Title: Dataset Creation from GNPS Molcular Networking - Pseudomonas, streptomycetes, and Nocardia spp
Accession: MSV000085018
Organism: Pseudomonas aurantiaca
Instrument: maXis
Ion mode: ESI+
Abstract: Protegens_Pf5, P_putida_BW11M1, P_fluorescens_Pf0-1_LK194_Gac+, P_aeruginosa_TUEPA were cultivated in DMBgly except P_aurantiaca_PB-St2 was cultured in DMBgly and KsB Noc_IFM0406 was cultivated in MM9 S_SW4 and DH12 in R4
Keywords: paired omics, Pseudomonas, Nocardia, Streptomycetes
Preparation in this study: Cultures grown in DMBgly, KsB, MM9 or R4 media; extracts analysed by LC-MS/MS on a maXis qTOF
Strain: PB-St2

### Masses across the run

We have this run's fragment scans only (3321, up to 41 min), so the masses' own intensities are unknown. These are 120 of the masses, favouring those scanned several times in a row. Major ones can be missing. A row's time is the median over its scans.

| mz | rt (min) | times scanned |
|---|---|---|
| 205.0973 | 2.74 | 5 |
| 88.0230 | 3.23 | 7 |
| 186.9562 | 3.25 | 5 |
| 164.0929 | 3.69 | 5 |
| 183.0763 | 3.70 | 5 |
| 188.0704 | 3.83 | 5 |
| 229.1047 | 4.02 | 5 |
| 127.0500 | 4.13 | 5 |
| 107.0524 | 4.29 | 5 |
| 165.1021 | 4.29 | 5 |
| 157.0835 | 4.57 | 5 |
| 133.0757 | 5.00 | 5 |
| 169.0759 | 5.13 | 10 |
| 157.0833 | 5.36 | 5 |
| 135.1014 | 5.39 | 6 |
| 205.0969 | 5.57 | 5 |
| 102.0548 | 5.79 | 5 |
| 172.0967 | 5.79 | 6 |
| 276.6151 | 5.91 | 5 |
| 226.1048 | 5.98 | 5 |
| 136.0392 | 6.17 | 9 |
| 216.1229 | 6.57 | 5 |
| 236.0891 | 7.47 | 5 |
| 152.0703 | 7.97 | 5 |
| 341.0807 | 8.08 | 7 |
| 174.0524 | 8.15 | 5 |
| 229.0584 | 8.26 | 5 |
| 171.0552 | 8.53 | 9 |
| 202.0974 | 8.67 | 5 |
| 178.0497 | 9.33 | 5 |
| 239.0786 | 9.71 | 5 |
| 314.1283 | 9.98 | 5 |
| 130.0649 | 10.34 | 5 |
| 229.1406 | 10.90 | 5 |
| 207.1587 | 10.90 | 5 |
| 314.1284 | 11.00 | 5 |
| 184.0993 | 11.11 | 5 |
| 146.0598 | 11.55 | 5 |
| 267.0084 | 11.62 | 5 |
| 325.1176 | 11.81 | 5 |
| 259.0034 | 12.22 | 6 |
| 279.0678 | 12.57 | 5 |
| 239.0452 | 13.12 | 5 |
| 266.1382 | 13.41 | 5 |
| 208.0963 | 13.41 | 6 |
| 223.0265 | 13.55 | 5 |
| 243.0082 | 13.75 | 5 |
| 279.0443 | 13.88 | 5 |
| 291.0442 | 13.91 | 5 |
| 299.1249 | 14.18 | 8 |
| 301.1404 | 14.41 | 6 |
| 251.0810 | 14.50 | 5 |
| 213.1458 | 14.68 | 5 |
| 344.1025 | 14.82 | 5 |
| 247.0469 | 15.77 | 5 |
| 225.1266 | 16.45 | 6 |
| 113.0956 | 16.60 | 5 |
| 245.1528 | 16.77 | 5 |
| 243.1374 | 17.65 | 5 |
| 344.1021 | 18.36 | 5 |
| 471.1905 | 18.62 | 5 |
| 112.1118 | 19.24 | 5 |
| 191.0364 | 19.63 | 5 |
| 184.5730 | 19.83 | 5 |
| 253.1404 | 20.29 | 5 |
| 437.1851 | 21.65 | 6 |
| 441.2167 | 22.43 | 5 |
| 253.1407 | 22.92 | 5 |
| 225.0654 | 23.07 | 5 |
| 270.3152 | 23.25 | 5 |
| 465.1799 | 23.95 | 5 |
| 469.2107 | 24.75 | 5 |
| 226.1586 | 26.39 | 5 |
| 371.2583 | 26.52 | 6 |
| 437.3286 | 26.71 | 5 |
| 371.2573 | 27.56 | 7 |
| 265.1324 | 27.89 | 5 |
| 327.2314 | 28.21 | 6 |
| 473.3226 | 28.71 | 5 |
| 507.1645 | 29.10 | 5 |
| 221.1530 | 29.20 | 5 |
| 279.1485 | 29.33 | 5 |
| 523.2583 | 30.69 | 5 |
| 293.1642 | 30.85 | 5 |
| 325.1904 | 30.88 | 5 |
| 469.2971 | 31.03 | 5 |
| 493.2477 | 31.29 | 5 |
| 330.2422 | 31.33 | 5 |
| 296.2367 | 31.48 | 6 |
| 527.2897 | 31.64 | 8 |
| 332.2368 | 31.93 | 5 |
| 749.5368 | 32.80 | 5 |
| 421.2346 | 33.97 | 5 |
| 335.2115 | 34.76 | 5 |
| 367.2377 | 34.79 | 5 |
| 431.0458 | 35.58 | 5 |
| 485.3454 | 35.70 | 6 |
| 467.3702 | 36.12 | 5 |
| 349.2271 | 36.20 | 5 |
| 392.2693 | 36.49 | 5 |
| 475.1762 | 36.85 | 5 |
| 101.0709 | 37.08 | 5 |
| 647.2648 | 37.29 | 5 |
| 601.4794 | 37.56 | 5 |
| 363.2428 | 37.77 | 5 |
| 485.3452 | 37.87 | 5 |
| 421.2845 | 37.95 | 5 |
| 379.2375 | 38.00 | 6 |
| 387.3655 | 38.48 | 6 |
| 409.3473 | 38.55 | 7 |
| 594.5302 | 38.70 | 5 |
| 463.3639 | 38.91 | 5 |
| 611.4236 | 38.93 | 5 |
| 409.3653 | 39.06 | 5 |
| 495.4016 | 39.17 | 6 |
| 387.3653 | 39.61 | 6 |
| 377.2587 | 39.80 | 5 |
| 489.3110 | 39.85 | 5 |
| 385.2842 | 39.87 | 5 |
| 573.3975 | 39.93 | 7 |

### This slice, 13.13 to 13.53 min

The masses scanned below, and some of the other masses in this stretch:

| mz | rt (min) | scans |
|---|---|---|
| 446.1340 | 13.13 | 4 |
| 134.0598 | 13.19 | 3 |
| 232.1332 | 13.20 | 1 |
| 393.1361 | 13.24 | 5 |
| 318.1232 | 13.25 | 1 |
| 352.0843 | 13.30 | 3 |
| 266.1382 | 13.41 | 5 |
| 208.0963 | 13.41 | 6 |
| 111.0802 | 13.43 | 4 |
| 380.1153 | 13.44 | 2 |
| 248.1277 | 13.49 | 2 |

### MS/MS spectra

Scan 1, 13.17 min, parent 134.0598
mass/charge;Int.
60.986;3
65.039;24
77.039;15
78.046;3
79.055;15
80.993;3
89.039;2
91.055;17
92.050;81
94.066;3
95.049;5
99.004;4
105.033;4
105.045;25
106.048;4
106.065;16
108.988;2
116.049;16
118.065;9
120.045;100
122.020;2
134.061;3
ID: Ion formula C8H8NO+; adduct and structure open. (p = 1.00).
Annotated peaks: 65.039: C5H5+; 77.039: C6H5+; 79.055: C6H7+; 91.055: C7H7+; 92.050: C6H6N+; 95.049: C6H7O+; 105.033: C7H5O+; 106.065: C7H8N+; 116.049: C8H6N+; 120.045: C7H6NO+; 134.061: C8H8NO+ precursor

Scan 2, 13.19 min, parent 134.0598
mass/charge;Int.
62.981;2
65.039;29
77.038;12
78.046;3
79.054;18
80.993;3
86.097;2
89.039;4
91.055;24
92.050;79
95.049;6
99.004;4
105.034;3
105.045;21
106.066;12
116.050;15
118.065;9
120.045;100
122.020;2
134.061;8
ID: Ion formula C8H8NO+; adduct and structure open. (p = 1.00).
Annotated peaks: 65.039: C5H5+; 77.038: C6H5+; 79.054: C6H7+; 91.055: C7H7+; 92.050: C6H6N+; 95.049: C6H7O+; 106.066: C7H8N+; 116.050: C8H6N+; 120.045: C7H6NO+; 134.061: C8H8NO+ precursor

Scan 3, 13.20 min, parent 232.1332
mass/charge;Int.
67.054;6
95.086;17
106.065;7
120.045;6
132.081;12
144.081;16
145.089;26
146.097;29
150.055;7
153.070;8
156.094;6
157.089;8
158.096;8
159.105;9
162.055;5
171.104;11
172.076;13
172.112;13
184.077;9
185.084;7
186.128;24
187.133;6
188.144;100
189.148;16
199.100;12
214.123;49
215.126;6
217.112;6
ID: C14H18NO2+; most likely C14H17NO2 as [M+H]+. No structure assigned. (p = 0.93).
Annotated peaks: 67.054: C5H7+; 95.086: C7H11+; 106.065: C7H8N+; 120.045: C7H6NO+; 132.081: C9H10N+; 144.081: C10H10N+; 145.089: C10H11N+•; 146.097: C10H12N+; 150.055: C8H8NO2+; 153.070: C12H9+; 158.096: C11H12N+; 162.055: C9H8NO2+; 171.104: C12H13N+•; 172.076: C11H10NO+; 172.112: C12H14N+; 184.077: C12H10NO+; 186.128: C13H16N+; 188.144: C13H18N+; 199.100: C13H13NO+•; 214.123: C14H16NO+

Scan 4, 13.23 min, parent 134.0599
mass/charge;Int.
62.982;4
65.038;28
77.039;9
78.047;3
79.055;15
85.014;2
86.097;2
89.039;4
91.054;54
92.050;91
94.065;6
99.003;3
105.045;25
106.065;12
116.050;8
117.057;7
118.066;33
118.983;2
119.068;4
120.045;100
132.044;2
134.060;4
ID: Ion formula C8H8NO+; adduct and structure open. (p = 1.00).
Annotated peaks: 65.038: C5H5+; 77.039: C6H5+; 79.055: C6H7+; 89.039: C7H5+; 91.054: C7H7+; 92.050: C6H6N+; 106.065: C7H8N+; 116.050: C8H6N+; 120.045: C7H6NO+; 134.060: C8H8NO+ precursor

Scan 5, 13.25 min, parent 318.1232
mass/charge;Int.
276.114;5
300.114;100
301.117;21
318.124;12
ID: Ion formula probably C19H16N3O2+. (p = 0.50).
Annotated peaks: 276.114: C17H14N3O+; 300.114: C19H14N3O+; 318.124: C19H16N3O2+ precursor

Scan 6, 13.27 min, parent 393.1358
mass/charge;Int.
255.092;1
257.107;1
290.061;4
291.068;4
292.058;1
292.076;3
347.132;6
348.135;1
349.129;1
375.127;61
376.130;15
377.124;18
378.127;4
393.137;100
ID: Losses from the precursor: H2O to 375.127, CH2O2 to 347.132. Formula candidates: C19H23FN2O4P+ 0.34. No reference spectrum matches.

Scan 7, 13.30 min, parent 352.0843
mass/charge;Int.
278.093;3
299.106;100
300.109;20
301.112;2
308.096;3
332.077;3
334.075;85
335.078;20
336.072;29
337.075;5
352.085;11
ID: Ion formula probably C19H15ClN3O2+. (p = 0.51).
Annotated peaks: 299.106: C19H13N3O+•; 334.075: C19H13ClN3O+; 352.085: C19H15ClN3O2+ precursor

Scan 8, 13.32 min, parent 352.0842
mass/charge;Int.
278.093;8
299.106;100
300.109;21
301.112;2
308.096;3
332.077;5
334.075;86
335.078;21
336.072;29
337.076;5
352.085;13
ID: Ion formula probably C19H15ClN3O2+. (p = 0.51).
Annotated peaks: 278.093: C16H12N3O2+; 299.106: C19H13N3O+•; 334.075: C19H13ClN3O+; 352.085: C19H15ClN3O2+ precursor

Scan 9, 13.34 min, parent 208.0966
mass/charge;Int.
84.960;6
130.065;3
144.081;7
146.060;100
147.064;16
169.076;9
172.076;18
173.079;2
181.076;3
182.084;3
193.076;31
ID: C11H14NO3+; most likely C11H13NO3 as [M+H]+. No structure assigned. (p = 0.83).
Annotated peaks: 144.081: C10H10N+; 146.060: C9H8NO+; 172.076: C11H10NO+

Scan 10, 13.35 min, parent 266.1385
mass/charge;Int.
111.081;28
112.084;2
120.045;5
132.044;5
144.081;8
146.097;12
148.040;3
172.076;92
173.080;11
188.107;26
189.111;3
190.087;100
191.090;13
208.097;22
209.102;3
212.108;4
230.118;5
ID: Ion formula C14H20NO4+; adduct and structure open. (p = 1.00). Class: Benzene and substituted derivatives.
Annotated peaks: 111.081: C7H11O+; 120.045: C7H6NO+; 132.044: C8H6NO+; 144.081: C10H10N+; 146.097: C10H12N+; 172.076: C11H10NO+; 188.107: C12H14NO+; 190.087: C11H12NO2+; 208.097: C11H14NO3+; 212.108: C14H14NO+; 230.118: C14H16NO2+

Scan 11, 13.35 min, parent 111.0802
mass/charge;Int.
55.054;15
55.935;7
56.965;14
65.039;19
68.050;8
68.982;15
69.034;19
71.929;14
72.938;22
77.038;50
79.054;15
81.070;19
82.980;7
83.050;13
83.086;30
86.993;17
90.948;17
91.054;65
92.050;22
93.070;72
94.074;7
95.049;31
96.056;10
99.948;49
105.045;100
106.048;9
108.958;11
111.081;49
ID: C7H11O+; most likely C7H10O as [M+H]+. No structure assigned.

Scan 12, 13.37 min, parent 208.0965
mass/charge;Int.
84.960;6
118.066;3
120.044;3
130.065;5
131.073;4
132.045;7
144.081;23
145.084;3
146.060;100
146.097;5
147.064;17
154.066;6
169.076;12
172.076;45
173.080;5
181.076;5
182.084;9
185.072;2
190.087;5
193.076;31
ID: C11H14NO3+; most likely C11H13NO3 as [M+H]+. No structure assigned. (p = 0.85).
Annotated peaks: 130.065: C9H8N+; 132.045: C8H6NO+; 144.081: C10H10N+; 146.060: C9H8NO+; 146.097: C10H12N+; 154.066: C11H8N+; 172.076: C11H10NO+; 190.087: C11H12NO2+

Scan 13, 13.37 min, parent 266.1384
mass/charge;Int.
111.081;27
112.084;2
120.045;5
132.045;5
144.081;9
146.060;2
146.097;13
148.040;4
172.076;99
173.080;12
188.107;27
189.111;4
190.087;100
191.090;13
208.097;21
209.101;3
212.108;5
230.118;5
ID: Ion formula C14H20NO4+; adduct and structure open. (p = 1.00). Class: Benzene and substituted derivatives.
Annotated peaks: 111.081: C7H11O+; 120.045: C7H6NO+; 132.045: C8H6NO+; 144.081: C10H10N+; 146.097: C10H12N+; 148.040: C8H6NO2+; 172.076: C11H10NO+; 188.107: C12H14NO+; 190.087: C11H12NO2+; 208.097: C11H14NO3+; 212.108: C14H14NO+; 230.118: C14H16NO2+

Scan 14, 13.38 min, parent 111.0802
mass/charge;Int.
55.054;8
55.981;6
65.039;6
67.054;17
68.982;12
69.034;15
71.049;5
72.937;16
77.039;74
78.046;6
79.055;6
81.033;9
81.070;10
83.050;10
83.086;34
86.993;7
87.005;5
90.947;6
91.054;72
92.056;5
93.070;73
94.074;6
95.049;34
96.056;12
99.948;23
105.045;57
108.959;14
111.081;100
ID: Ion formula C7H11O+; adduct and structure open. (p = 1.00).
Annotated peaks: 55.054: C4H7+; 65.039: C5H5+; 67.054: C5H7+; 69.034: C4H5O+; 71.049: C4H7O+; 77.039: C6H5+; 79.055: C6H7+; 81.033: C5H5O+; 81.070: C6H9+; 83.050: C5H7O+; 83.086: C6H11+; 93.070: C7H9+; 95.049: C6H7O+; 111.081: C7H11O+ precursor

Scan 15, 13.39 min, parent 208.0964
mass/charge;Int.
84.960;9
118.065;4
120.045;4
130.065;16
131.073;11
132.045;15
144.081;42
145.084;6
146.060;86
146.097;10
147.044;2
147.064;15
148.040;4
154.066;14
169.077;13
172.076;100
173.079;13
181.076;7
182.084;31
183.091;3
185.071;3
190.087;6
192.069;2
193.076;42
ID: C11H14NO3+; most likely C11H13NO3 as [M+H]+. No structure assigned. (p = 0.85).
Annotated peaks: 120.045: C7H6NO+; 130.065: C9H8N+; 131.073: C9H9N+•; 132.045: C8H6NO+; 144.081: C10H10N+; 146.060: C9H8NO+; 146.097: C10H12N+; 154.066: C11H8N+; 172.076: C11H10NO+; 190.087: C11H12NO2+

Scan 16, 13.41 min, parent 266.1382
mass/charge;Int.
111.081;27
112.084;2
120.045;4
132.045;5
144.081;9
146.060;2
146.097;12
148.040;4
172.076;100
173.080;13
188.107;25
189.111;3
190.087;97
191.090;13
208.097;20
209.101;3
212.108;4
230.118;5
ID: Ion formula C14H20NO4+; adduct and structure open. (p = 1.00). Class: Benzene and substituted derivatives.
Annotated peaks: 111.081: C7H11O+; 132.045: C8H6NO+; 144.081: C10H10N+; 146.097: C10H12N+; 148.040: C8H6NO2+; 172.076: C11H10NO+; 188.107: C12H14NO+; 190.087: C11H12NO2+; 208.097: C11H14NO3+; 212.108: C14H14NO+; 230.118: C14H16NO2+

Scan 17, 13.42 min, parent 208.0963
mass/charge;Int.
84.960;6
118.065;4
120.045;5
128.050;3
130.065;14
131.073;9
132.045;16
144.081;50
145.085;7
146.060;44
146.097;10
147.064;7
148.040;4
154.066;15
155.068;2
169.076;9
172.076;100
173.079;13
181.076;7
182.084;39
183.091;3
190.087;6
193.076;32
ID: C11H14NO3+; most likely C11H13NO3 as [M+H]+. No structure assigned. (p = 0.85).
Annotated peaks: 120.045: C7H6NO+; 130.065: C9H8N+; 132.045: C8H6NO+; 144.081: C10H10N+; 146.060: C9H8NO+; 146.097: C10H12N+; 154.066: C11H8N+; 172.076: C11H10NO+; 190.087: C11H12NO2+

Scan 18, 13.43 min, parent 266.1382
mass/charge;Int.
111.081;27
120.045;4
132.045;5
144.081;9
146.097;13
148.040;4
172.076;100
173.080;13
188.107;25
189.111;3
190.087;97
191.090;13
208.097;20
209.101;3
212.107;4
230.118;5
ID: Ion formula C14H20NO4+; adduct and structure open. (p = 1.00). Class: Benzene and substituted derivatives.
Annotated peaks: 111.081: C7H11O+; 132.045: C8H6NO+; 144.081: C10H10N+; 146.097: C10H12N+; 148.040: C8H6NO2+; 172.076: C11H10NO+; 188.107: C12H14NO+; 190.087: C11H12NO2+; 208.097: C11H14NO3+; 212.107: C14H14NO+; 230.118: C14H16NO2+

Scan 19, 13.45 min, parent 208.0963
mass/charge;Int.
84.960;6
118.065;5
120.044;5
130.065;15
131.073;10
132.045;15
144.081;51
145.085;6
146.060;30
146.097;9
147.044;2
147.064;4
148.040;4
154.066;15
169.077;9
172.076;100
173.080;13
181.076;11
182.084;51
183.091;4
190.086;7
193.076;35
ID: C11H14NO3+; most likely C11H13NO3 as [M+H]+. No structure assigned. (p = 0.85).
Annotated peaks: 118.065: C8H8N+; 120.044: C7H6NO+; 130.065: C9H8N+; 132.045: C8H6NO+; 144.081: C10H10N+; 146.060: C9H8NO+; 146.097: C10H12N+; 154.066: C11H8N+; 172.076: C11H10NO+; 190.086: C11H12NO2+

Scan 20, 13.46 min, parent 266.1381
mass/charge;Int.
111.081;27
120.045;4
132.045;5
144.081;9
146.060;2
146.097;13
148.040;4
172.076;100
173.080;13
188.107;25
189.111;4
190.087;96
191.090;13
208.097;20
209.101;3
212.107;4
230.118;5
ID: Ion formula C14H20NO4+; adduct and structure open. (p = 1.00). Class: Benzene and substituted derivatives.
Annotated peaks: 111.081: C7H11O+; 132.045: C8H6NO+; 144.081: C10H10N+; 146.097: C10H12N+; 148.040: C8H6NO2+; 172.076: C11H10NO+; 188.107: C12H14NO+; 190.087: C11H12NO2+; 208.097: C11H14NO3+; 230.118: C14H16NO2+

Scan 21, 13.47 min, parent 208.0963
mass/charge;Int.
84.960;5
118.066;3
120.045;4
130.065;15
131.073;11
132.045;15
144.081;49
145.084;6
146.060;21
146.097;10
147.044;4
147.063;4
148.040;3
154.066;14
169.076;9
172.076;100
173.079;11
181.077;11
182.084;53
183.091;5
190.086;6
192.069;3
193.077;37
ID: C11H14NO3+; most likely C11H13NO3 as [M+H]+. No structure assigned. (p = 0.85).
Annotated peaks: 130.065: C9H8N+; 131.073: C9H9N+•; 132.045: C8H6NO+; 144.081: C10H10N+; 146.060: C9H8NO+; 146.097: C10H12N+; 147.044: C9H7O2+; 154.066: C11H8N+; 172.076: C11H10NO+; 190.086: C11H12NO2+

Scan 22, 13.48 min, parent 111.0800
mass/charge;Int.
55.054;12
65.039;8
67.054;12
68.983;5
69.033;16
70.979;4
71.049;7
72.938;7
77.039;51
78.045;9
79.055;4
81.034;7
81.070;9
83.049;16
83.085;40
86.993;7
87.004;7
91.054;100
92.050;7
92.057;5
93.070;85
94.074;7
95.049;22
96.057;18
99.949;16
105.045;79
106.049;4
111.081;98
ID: Ion formula C7H11O+; adduct and structure open. (p = 1.00).
Annotated peaks: 55.054: C4H7+; 65.039: C5H5+; 67.054: C5H7+; 69.033: C4H5O+; 71.049: C4H7O+; 77.039: C6H5+; 81.034: C5H5O+; 81.070: C6H9+; 83.049: C5H7O+; 83.085: C6H11+; 93.070: C7H9+; 95.049: C6H7O+; 111.081: C7H11O+ precursor

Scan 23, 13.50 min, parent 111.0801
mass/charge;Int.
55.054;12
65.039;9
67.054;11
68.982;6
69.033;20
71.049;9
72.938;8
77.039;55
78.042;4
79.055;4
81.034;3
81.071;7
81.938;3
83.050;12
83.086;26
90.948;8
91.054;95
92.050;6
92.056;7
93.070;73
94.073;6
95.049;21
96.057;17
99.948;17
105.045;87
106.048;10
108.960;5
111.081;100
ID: C7H11O+; most likely C7H10O as [M+H]+. No structure assigned. (p = 0.98).
Structure candidates for C7H10O [M+H]+, most likely first: 0.07 3,5-dimethylcyclopent-2-en-1-one, CC1=CC(=O)C(C)C1; 0.06 3-methyl-2-cyclohexen-1-one, CC1=CC(=O)CCC1; 0.87 something else
Annotated peaks: 55.054: C4H7+; 65.039: C5H5+; 67.054: C5H7+; 69.033: C4H5O+; 71.049: C4H7O+; 77.039: C6H5+; 79.055: C6H7+; 81.071: C6H9+; 83.050: C5H7O+; 83.086: C6H11+; 93.070: C7H9+; 95.049: C6H7O+; 111.081: C7H11O+ precursor

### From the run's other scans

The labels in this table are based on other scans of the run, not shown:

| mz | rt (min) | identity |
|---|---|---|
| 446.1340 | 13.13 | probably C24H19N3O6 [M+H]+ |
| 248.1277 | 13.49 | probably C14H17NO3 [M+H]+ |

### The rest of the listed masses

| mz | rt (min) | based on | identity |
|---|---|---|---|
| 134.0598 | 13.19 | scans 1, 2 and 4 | C8H8NO+ |
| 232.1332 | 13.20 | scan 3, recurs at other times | probably C14H17NO2 [M+H]+ (perhaps background, or a peak's tail) |
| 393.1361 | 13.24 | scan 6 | not assigned |
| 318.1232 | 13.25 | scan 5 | tentatively C19H16N3O2+ |
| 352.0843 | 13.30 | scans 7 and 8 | tentatively C19H15ClN3O2+ |
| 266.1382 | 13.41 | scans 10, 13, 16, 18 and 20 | C14H20NO4+ |
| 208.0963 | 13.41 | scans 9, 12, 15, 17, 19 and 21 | probably C11H13NO3 [M+H]+ |
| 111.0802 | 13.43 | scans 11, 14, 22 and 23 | probably C7H10O [M+H]+ |
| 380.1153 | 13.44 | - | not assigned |